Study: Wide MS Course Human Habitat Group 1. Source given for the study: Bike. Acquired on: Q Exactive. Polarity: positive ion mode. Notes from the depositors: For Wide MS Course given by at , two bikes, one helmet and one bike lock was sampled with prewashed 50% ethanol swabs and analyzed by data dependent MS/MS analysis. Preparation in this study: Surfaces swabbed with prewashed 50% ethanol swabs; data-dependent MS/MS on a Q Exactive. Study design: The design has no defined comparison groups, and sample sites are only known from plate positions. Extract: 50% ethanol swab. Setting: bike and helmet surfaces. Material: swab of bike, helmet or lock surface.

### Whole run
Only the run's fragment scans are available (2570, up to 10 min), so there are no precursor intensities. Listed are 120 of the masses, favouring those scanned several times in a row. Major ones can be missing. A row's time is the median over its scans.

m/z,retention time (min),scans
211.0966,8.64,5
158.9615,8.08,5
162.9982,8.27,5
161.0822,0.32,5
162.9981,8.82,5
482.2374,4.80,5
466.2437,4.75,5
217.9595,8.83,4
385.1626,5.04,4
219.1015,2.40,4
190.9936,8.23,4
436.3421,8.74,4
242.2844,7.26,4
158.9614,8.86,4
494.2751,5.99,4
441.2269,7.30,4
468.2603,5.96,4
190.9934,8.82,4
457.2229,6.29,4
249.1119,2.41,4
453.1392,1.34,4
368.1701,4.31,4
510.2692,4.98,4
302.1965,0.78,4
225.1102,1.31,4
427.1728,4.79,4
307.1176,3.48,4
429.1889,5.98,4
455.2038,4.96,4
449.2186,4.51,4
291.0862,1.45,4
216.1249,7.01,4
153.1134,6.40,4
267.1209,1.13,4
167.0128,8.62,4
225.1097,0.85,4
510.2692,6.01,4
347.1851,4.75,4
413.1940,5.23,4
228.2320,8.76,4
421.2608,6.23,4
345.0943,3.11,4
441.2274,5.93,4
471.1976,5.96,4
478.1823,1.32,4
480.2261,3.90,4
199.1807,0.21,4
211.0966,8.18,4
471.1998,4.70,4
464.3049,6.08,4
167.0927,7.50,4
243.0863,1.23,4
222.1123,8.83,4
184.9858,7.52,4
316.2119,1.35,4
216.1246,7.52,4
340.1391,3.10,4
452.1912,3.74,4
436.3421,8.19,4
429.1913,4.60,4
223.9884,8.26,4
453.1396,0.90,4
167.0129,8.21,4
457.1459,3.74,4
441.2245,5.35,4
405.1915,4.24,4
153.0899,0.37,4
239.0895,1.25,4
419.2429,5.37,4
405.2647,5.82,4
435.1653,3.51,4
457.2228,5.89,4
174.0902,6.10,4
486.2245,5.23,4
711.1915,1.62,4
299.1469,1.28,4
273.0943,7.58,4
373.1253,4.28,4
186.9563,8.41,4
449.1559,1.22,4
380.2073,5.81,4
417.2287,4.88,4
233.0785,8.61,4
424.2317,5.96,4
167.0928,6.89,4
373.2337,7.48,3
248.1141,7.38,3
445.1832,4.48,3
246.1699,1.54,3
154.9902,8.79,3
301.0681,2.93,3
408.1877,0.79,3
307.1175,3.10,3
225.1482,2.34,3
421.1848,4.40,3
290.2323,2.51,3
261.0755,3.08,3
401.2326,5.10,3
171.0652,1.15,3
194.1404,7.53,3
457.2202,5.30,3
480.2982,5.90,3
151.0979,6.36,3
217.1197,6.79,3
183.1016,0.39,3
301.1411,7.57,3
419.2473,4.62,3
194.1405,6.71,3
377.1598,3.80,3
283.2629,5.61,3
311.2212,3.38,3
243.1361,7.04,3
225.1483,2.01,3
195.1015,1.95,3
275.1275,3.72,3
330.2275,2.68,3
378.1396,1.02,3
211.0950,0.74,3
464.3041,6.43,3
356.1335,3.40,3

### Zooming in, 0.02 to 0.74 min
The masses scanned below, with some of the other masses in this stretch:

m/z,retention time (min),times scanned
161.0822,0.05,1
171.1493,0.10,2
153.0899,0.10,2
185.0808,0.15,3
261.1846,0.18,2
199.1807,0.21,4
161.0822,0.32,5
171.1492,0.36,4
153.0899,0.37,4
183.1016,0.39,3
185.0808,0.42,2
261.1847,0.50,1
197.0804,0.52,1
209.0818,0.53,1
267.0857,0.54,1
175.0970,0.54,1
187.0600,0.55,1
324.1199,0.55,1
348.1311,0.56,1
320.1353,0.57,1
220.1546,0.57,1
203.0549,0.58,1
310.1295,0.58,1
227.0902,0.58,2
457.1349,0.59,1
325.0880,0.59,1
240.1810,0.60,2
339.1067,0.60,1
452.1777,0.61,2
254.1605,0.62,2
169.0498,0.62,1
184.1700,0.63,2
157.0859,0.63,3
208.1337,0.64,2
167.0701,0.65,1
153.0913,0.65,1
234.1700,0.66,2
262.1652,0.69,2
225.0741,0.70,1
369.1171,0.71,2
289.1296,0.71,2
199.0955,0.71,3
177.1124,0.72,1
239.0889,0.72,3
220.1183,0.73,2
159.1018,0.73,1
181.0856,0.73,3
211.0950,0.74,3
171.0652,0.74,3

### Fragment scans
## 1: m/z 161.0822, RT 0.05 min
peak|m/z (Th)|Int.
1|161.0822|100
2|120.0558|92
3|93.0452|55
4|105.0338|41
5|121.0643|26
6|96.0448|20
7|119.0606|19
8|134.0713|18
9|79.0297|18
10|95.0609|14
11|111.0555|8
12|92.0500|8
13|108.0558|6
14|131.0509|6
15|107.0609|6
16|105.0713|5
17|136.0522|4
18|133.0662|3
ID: Ion formula C8H9N4+; adduct and structure open. Confidence 0.97.
Assigned peaks: 79.0297 = C4H3N2+ (C4H6N2 lost) | 92.0500 = C6H6N+ (C2H3N3 lost) | 93.0452 = C5H5N2+ (C3H4N2 lost) | 95.0609 = C5H7N2+ (C3H2N2 lost) | 107.0609 = C6H7N2+ (C2H2N2 lost) | 108.0558 = C5H6N3+ (C3H3N lost) | 119.0606 = C7H7N2+ (CH2N2 lost) | 120.0558 = C6H6N3+ (C2H3N lost) | 121.0643 = C6H7N3+• | 134.0713 = C7H8N3+ (HCN lost) | 161.0822 = precursor

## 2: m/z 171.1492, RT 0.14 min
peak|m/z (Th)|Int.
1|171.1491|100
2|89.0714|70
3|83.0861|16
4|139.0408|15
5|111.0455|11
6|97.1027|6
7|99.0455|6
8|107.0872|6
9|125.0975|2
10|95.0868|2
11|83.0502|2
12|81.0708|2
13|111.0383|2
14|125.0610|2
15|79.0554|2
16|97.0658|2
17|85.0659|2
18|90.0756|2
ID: C9H19N2O+; most likely C9H18N2O as [M+H]+. No structure assigned. Confidence 0.91.
Possible structures for C9H18N2O [M+H]+ (probability): 3-Cyclohexyl-1,1-dimethylurea, CN(C)C(=O)NC1CCCCC1, p=0.25 | 1-Cyclohexyl-3-ethylurea, CCNC(=O)NC1CCCCC1, p=0.05 | something else, p=0.70
Assigned peaks: 83.0861 = C6H11+ (C3H8N2O lost) | 89.0714 = C3H9N2O+ (C6H10 lost) | 171.1491 = precursor

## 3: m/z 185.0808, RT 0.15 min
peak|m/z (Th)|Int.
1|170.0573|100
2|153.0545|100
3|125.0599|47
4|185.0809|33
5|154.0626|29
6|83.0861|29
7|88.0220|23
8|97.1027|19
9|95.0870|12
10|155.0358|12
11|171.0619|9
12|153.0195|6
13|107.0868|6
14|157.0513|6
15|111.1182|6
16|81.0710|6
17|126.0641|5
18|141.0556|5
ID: C9H13O4+; most likely C9H12O4 as [M+H]+. No structure assigned. Confidence 0.98. Class: Phenols.
Assigned peaks: 83.0861 = C6H11+ | 125.0599 = C7H9O2+ (C2H4O2 lost) | 153.0545 = C8H9O3+ (CH4O lost) | 154.0626 = C8H10O3+• | 170.0573 = C8H10O4+• | 185.0809 = precursor

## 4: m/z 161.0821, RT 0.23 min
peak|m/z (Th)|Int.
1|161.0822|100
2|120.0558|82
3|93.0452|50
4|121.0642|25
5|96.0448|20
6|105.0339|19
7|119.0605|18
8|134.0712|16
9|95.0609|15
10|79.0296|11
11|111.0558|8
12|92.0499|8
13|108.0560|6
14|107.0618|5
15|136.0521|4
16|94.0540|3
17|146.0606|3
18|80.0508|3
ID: Ion formula C8H9N4+; adduct and structure open. Confidence 0.97.
Assigned peaks: 79.0296 = C4H3N2+ (C4H6N2 lost) | 92.0499 = C6H6N+ (C2H3N3 lost) | 93.0452 = C5H5N2+ (C3H4N2 lost) | 95.0609 = C5H7N2+ (C3H2N2 lost) | 108.0560 = C5H6N3+ (C3H3N lost) | 119.0605 = C7H7N2+ (CH2N2 lost) | 120.0558 = C6H6N3+ (C2H3N lost) | 121.0642 = C6H7N3+• | 134.0712 = C7H8N3+ (HCN lost) | 161.0822 = precursor

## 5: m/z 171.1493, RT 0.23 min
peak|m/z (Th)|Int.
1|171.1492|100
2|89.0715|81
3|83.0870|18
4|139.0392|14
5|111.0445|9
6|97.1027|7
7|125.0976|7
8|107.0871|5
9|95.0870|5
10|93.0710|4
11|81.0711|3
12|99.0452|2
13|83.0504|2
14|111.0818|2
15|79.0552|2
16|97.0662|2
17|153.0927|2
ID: C9H19N2O+; most likely C9H18N2O as [M+H]+. No structure assigned. Confidence 0.91.
Possible structures for C9H18N2O [M+H]+ (probability): 3-Cyclohexyl-1,1-dimethylurea, CN(C)C(=O)NC1CCCCC1, p=0.25 | 1-Cyclohexyl-3-ethylurea, CCNC(=O)NC1CCCCC1, p=0.05 | something else, p=0.70
Assigned peaks: 89.0715 = C3H9N2O+ (C6H10 lost) | 171.1492 = precursor

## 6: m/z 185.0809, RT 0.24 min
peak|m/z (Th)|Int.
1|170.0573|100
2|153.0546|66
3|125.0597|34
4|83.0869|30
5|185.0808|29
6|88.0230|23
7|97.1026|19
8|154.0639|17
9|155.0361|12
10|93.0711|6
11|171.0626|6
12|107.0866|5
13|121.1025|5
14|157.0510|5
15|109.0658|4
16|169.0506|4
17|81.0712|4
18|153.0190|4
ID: C9H13O4+; most likely C9H12O4 as [M+H]+. No structure assigned. Confidence 0.99.
Assigned peaks: 125.0597 = C7H9O2+ (C2H4O2 lost) | 153.0546 = C8H9O3+ (CH4O lost) | 170.0573 = C8H10O4+• | 185.0808 = precursor

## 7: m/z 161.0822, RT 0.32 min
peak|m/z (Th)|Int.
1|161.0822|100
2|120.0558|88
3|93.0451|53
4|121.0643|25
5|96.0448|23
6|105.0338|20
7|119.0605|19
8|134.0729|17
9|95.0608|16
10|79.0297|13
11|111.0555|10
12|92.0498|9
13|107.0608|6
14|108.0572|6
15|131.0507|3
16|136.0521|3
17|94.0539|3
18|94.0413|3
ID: Ion formula C8H9N4+; adduct and structure open. Confidence 0.97.
Assigned peaks: 79.0297 = C4H3N2+ (C4H6N2 lost) | 92.0498 = C6H6N+ (C2H3N3 lost) | 93.0451 = C5H5N2+ (C3H4N2 lost) | 95.0608 = C5H7N2+ (C3H2N2 lost) | 107.0608 = C6H7N2+ (C2H2N2 lost) | 119.0605 = C7H7N2+ (CH2N2 lost) | 120.0558 = C6H6N3+ (C2H3N lost) | 121.0643 = C6H7N3+• | 161.0822 = precursor

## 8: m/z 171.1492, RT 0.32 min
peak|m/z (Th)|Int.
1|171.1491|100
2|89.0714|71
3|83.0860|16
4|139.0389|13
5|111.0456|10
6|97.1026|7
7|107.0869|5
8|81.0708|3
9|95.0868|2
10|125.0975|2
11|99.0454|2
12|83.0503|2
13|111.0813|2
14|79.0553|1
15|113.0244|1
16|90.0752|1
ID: C9H19N2O+; most likely C9H18N2O as [M+H]+. No structure assigned. Confidence 0.91.
Possible structures for C9H18N2O [M+H]+ (probability): 3-Cyclohexyl-1,1-dimethylurea, CN(C)C(=O)NC1CCCCC1, p=0.25 | 1-Cyclohexyl-3-ethylurea, CCNC(=O)NC1CCCCC1, p=0.05 | something else, p=0.70
Assigned peaks: 83.0860 = C6H11+ (C3H8N2O lost) | 89.0714 = C3H9N2O+ (C6H10 lost) | 171.1491 = precursor

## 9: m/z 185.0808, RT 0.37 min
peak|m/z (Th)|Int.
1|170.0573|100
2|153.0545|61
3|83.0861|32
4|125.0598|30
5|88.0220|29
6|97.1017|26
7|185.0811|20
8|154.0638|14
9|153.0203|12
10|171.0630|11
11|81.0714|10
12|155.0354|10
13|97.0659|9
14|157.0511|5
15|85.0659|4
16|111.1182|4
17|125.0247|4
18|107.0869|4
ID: C9H13O4+; most likely C9H12O4 as [M+H]+. No structure assigned. Confidence 0.98. Class: Phenols.
Assigned peaks: 83.0861 = C6H11+ | 97.1017 = C7H13+ (C2O4 lost) | 125.0598 = C7H9O2+ (C2H4O2 lost) | 153.0545 = C8H9O3+ (CH4O lost) | 170.0573 = C8H10O4+• | 185.0811 = precursor

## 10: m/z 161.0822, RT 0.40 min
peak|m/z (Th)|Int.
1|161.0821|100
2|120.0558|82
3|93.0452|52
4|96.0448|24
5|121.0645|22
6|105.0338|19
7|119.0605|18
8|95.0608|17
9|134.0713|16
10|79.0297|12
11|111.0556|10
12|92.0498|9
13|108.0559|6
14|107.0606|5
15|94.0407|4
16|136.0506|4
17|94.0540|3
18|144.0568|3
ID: Ion formula C8H9N4+; adduct and structure open. Confidence 0.97.
Assigned peaks: 79.0297 = C4H3N2+ (C4H6N2 lost) | 92.0498 = C6H6N+ (C2H3N3 lost) | 93.0452 = C5H5N2+ (C3H4N2 lost) | 94.0407 = C4H4N3+ (C4H5N lost) | 95.0608 = C5H7N2+ (C3H2N2 lost) | 107.0606 = C6H7N2+ (C2H2N2 lost) | 108.0559 = C5H6N3+ (C3H3N lost) | 119.0605 = C7H7N2+ (CH2N2 lost) | 120.0558 = C6H6N3+ (C2H3N lost) | 134.0713 = C7H8N3+ (HCN lost) | 161.0821 = precursor

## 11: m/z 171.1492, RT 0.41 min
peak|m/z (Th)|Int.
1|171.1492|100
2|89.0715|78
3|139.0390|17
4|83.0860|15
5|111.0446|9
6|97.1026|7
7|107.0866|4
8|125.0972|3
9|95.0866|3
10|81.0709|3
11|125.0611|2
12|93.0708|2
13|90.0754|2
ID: C9H19N2O+; most likely C9H18N2O as [M+H]+. No structure assigned. Confidence 0.91.
Possible structures for C9H18N2O [M+H]+ (probability): 3-Cyclohexyl-1,1-dimethylurea, CN(C)C(=O)NC1CCCCC1, p=0.25 | 1-Cyclohexyl-3-ethylurea, CCNC(=O)NC1CCCCC1, p=0.05 | something else, p=0.70
Assigned peaks: 83.0860 = C6H11+ (C3H8N2O lost) | 89.0715 = C3H9N2O+ (C6H10 lost) | 171.1492 = precursor

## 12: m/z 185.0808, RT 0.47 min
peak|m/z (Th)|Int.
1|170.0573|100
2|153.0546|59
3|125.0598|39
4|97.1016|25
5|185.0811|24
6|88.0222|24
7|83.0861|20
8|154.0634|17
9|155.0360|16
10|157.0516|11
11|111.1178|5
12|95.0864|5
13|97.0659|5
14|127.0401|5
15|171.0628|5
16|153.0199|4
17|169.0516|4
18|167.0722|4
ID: C9H13O4+; most likely C9H12O4 as [M+H]+. No structure assigned. Confidence 0.98. Class: Phenols.
Assigned peaks: 83.0861 = C6H11+ | 95.0864 = C7H11+ (C2H2O4 lost) | 97.1016 = C7H13+ (C2O4 lost) | 125.0598 = C7H9O2+ (C2H4O2 lost) | 153.0546 = C8H9O3+ (CH4O lost) | 154.0634 = C8H10O3+• | 170.0573 = C8H10O4+• | 185.0811 = precursor

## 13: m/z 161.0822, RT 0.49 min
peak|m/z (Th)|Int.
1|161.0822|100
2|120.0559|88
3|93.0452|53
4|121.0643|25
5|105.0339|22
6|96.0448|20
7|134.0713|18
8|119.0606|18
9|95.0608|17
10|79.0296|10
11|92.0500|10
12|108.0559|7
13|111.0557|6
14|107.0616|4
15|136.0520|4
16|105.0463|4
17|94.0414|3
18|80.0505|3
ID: Ion formula C8H9N4+; adduct and structure open. Confidence 0.97.
Assigned peaks: 79.0296 = C4H3N2+ (C4H6N2 lost) | 92.0500 = C6H6N+ (C2H3N3 lost) | 93.0452 = C5H5N2+ (C3H4N2 lost) | 95.0608 = C5H7N2+ (C3H2N2 lost) | 108.0559 = C5H6N3+ (C3H3N lost) | 119.0606 = C7H7N2+ (CH2N2 lost) | 120.0559 = C6H6N3+ (C2H3N lost) | 121.0643 = C6H7N3+• | 134.0713 = C7H8N3+ (HCN lost) | 161.0822 = precursor

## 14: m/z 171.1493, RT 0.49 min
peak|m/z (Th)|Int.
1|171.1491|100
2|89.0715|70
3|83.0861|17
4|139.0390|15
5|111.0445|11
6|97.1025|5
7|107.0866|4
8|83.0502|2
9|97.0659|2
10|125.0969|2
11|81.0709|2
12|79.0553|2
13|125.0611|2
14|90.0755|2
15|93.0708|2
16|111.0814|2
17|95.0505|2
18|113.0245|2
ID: C9H19N2O+; most likely C9H18N2O as [M+H]+. No structure assigned. Confidence 0.91.
Possible structures for C9H18N2O [M+H]+ (probability): 3-Cyclohexyl-1,1-dimethylurea, CN(C)C(=O)NC1CCCCC1, p=0.25 | 1-Cyclohexyl-3-ethylurea, CCNC(=O)NC1CCCCC1, p=0.05 | something else, p=0.70
Assigned peaks: 83.0861 = C6H11+ (C3H8N2O lost) | 89.0715 = C3H9N2O+ (C6H10 lost) | 171.1491 = precursor

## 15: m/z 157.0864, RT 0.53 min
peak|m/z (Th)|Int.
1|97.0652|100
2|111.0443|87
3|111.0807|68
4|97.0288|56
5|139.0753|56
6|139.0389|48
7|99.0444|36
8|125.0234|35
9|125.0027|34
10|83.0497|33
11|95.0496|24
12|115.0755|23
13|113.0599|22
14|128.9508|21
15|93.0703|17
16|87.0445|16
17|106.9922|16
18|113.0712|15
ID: Ion formula C8H13O3+; adduct and structure open. Confidence 1.00.
Assigned peaks: 83.0497 = C5H7O+ (C3H6O2 lost) | 87.0445 = C4H7O2+ (C4H6O lost) | 93.0703 = C7H9+ (CH2O2 + H2O lost) | 95.0496 = C6H7O+ (C2H6O2 lost) | 97.0288 = C5H5O2+ (C3H8O lost) | 97.0652 = C6H9O+ (C2H4O2 lost) | 99.0444 = C5H7O2+ (C3H6O lost) | 111.0443 = C6H7O2+ (C2H6O lost) | 111.0807 = C7H11O+ (CH2O2 lost) | 113.0599 = C6H9O2+ (C2H4O lost) | 115.0755 = C6H11O2+ (C2H2O lost) | 139.0753 = C8H11O2+ (H2O lost)

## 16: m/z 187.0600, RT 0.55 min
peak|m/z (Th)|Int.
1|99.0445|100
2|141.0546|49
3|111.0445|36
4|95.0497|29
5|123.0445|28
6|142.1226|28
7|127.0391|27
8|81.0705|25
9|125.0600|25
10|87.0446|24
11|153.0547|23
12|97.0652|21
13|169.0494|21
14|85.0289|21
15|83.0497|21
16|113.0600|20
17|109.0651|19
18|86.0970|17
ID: Best formula C8H10O5 as [M+H]+; not identified further.
Assigned peaks: 81.0705 = C6H9+ | 83.0497 = C5H7O+ | 85.0289 = C4H5O2+ | 87.0446 = C4H7O2+ | 95.0497 = C6H7O+ (C2H4O4 lost) | 97.0652 = C6H9O+ (C2H2O4 lost) | 99.0445 = C5H7O2+ (C3H4O3 lost) | 109.0651 = C7H9O+ (CH2O4 lost) | 111.0445 = C6H7O2+ (C2H4O3 lost) | 113.0600 = C6H9O2+ (C2H2O3 lost) | 123.0445 = C7H7O2+ (CH2O2 + H2O lost) | 125.0600 = C7H9O2+ (CH2O3 lost) | 127.0391 = C6H7O3+ (C2H4O2 lost) | 141.0546 = C7H9O3+ (CH2O2 lost) | 169.0494 = C8H9O4+ (H2O lost)

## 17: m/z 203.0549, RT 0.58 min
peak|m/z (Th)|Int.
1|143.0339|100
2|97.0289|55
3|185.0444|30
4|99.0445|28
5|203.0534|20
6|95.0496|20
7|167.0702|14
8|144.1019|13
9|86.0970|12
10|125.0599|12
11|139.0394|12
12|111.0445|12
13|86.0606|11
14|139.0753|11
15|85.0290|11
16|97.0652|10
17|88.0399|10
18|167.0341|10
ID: Level 4: C8H11O6+.
Assigned peaks: 85.0290 = C4H5O2+ | 95.0496 = C6H7O+ | 97.0289 = C5H5O2+ | 97.0652 = C6H9O+ | 99.0445 = C5H7O2+ | 111.0445 = C6H7O2+ (C2H4O4 lost) | 125.0599 = C7H9O2+ (CH2O4 lost) | 139.0394 = C7H7O3+ (CH2O2 + H2O lost) | 143.0339 = C6H7O4+ (C2H4O2 lost) | 167.0341 = C8H7O4+ (2 H2O lost) | 185.0444 = C8H9O5+ (H2O lost) | 203.0534 = precursor

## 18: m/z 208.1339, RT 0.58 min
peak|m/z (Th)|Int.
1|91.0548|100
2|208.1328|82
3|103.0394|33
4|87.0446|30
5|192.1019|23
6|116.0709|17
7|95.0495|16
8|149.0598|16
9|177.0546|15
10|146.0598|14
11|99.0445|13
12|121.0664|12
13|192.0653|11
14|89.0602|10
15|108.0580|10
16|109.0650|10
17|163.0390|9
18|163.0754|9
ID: Ion formula C12H18NO2+; adduct and structure open. Confidence 0.97.
Assigned peaks: 87.0446 = C4H7O2+ | 91.0548 = C7H7+ | 95.0495 = C6H7O+ | 99.0445 = C5H7O2+ | 109.0650 = C7H9O+ (C5H9NO lost) | 116.0709 = C5H10NO2+ (C7H8 lost) | 146.0598 = C9H8NO+ | 149.0598 = C9H9O2+ (C3H9N lost) | 163.0754 = C10H11O2+ (C2H7N lost) | 192.1019 = C11H14NO2+ (CH4 lost) | 208.1328 = precursor

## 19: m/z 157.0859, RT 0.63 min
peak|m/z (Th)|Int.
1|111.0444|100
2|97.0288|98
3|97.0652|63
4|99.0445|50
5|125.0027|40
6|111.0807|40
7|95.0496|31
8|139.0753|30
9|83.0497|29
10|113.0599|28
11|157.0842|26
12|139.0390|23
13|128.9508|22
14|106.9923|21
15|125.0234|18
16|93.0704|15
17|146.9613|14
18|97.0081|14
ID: Ion formula C8H13O3+; adduct and structure open. Confidence 1.00.
Assigned peaks: 83.0497 = C5H7O+ (C3H6O2 lost) | 93.0704 = C7H9+ (CH2O2 + H2O lost) | 95.0496 = C6H7O+ (C2H6O2 lost) | 97.0288 = C5H5O2+ (C3H8O lost) | 97.0652 = C6H9O+ (C2H4O2 lost) | 99.0445 = C5H7O2+ (C3H6O lost) | 111.0444 = C6H7O2+ (C2H6O lost) | 111.0807 = C7H11O+ (CH2O2 lost) | 113.0599 = C6H9O2+ (C2H4O lost) | 139.0753 = C8H11O2+ (H2O lost) | 157.0842 = precursor

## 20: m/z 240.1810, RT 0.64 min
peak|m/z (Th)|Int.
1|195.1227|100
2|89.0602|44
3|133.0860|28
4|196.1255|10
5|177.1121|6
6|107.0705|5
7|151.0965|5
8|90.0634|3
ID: Likely 3,6,9,12-Tetraoxatetradecan-1-ol, CCOCCOCCOCCOCCO (C10H22O5, [M+NH4]+). Confidence 0.73. Class: Organooxygen compounds.
Possible structures for C10H22O5 [M+NH4]+ (probability): 3,6,9,12-Tetraoxatetradecan-1-ol, CCOCCOCCOCCOCCO, p=0.73 | something else, p=0.27
Assigned peaks: 89.0602 = C4H9O2+ | 107.0705 = C4H11O3+ from *OCCOCCO | 151.0965 = C6H15O4+ from *OCCOCCOCCO | 177.1121 = C8H17O4+ | 195.1227 = C8H19O5+ (C2H7N lost)

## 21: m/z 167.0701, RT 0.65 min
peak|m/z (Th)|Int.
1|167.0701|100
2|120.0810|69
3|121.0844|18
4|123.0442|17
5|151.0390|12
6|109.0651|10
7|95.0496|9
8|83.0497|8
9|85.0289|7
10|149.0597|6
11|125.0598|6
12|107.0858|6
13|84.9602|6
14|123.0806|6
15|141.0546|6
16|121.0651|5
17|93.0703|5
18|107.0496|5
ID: Low-mass fragments fit 141.0546 C7H9O3+, 125.0598 C7H9O2+, 123.0442 C7H7O2+, 121.0651 C8H9O+, 109.0651 C7H9O+, 107.0858 C8H11+, 107.0496 C7H7O+, 95.0496 C6H7O+, 93.0703 C7H9+, 85.0289 C4H5O2+, 83.0497 C5H7O+.

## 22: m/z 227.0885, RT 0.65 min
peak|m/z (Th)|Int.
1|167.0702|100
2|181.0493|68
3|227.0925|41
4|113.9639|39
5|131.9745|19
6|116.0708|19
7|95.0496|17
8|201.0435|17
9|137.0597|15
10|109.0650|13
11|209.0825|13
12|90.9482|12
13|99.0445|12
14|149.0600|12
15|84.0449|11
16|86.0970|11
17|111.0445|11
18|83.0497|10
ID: Low-mass fragments fit 99.0445 C5H7O2+, 83.0497 C5H7O+.

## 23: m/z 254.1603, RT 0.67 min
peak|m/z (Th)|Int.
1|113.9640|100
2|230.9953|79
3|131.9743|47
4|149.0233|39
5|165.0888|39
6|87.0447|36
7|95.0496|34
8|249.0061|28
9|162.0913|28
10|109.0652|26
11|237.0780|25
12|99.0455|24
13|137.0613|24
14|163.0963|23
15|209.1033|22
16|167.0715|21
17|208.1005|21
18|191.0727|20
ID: Mass differences fit C2H7N to 209.1033, C3H9NO2 to 163.0963.

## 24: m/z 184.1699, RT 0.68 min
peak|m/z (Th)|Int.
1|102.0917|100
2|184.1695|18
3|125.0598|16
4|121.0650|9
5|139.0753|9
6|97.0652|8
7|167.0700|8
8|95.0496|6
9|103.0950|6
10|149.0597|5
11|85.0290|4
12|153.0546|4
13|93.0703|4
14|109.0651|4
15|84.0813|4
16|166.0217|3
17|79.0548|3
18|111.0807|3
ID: C11H22NO+; most likely C11H21NO as [M+H]+. No structure assigned. Confidence 0.74.
Assigned peaks: 93.0703 = C7H9+ | 95.0496 = C6H7O+ | 97.0652 = C6H9O+ (C5H13N lost) | 102.0917 = C5H12NO+ (C6H10 lost) | 184.1695 = precursor

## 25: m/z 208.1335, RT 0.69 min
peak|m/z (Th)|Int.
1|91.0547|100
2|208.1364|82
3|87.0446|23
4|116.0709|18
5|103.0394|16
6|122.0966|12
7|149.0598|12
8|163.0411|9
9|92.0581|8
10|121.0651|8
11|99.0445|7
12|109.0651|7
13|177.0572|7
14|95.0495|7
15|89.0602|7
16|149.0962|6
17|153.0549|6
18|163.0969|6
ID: Mass differences fit C3H9N to 149.0598. Candidate ion formulas, none certain: C12H18NO2+, score 0.73. Under C12H18NO2+: peaks explained: 149.0962 C10H13O+, 149.0598 C9H9O2+, 122.0966 C8H12N+, 121.0651 C8H9O+, 116.0709 C5H10NO2+, 109.0651 C7H9O+, 99.0445 C5H7O2+, 95.0495 C6H7O+, 91.0547 C7H7+, 87.0446 C4H7O2+.

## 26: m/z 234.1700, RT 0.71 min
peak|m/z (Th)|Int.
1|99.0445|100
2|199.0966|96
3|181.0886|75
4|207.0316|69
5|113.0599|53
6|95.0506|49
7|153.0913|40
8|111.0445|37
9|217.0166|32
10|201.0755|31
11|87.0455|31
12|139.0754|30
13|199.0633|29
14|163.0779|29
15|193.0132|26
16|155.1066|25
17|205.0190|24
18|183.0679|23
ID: C11H24NO4+; most likely C11H20O4 as [M+NH4]+. No structure assigned. Some main peaks are unassigned, so the spectrum may be mixed.

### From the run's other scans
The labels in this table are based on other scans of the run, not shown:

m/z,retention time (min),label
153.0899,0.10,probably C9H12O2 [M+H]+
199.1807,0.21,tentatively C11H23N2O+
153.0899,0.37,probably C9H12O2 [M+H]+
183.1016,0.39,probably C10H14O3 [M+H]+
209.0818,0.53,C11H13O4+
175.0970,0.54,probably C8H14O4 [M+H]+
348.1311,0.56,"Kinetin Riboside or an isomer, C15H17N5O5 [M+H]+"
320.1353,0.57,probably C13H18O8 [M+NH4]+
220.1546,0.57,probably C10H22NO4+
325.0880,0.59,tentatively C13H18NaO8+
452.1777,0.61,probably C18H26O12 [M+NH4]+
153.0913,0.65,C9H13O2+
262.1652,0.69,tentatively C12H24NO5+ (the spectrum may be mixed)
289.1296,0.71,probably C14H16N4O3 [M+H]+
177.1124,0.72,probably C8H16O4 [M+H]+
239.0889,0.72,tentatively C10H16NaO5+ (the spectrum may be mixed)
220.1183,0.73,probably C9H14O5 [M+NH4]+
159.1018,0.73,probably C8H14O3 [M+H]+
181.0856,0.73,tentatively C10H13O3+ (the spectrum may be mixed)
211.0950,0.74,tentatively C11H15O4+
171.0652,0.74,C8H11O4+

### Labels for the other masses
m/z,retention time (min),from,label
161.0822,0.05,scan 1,C8H9N4+
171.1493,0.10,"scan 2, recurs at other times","probably C9H18N2O [M+H]+ (perhaps background, or a peak's tail)"
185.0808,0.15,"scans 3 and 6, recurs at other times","probably C9H12O4 [M+H]+ (perhaps background, or a peak's tail)"
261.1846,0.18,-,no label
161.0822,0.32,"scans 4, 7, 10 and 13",C8H9N4+
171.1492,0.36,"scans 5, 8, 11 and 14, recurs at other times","probably C9H18N2O [M+H]+ (perhaps background, or a peak's tail)"
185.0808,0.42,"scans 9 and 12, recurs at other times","probably C9H12O4 [M+H]+ (perhaps background, or a peak's tail)"
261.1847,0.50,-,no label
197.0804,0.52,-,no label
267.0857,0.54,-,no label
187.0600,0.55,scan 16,probably C8H10O5 [M+H]+
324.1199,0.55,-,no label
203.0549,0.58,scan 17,C8H11O6+
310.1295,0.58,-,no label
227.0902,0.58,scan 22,no label
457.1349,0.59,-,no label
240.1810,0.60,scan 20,"likely 3,6,9,12-Tetraoxatetradecan-1-ol, C10H22O5 [M+NH4]+, usually a lab contaminant"
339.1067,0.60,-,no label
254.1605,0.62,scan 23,no label
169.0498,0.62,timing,probably [M+H-H2O]+ of the molecule that gives 187.0600 (C8H10O5)
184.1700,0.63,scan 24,probably C11H21NO [M+H]+
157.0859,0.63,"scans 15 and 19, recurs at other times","C8H13O3+ (perhaps background, or a peak's tail)"
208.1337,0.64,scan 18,C12H18NO2+
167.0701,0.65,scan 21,no label
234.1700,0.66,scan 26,probably C11H20O4 [M+NH4]+ (the spectrum may be mixed)
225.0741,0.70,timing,probably [M+Na]+ of the molecule that gives 220.1183 (C9H14O5)
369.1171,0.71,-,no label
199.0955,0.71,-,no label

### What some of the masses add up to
- At 0.55 min, 2 masses probably come from one molecule, C8H10O5: 187.0600 [M+H]+ and 169.0498 [M+H-H2O]+.
- At 0.73 min, 2 masses probably come from one molecule, C9H14O5: 220.1183 [M+NH4]+ and 225.0741 [M+Na]+.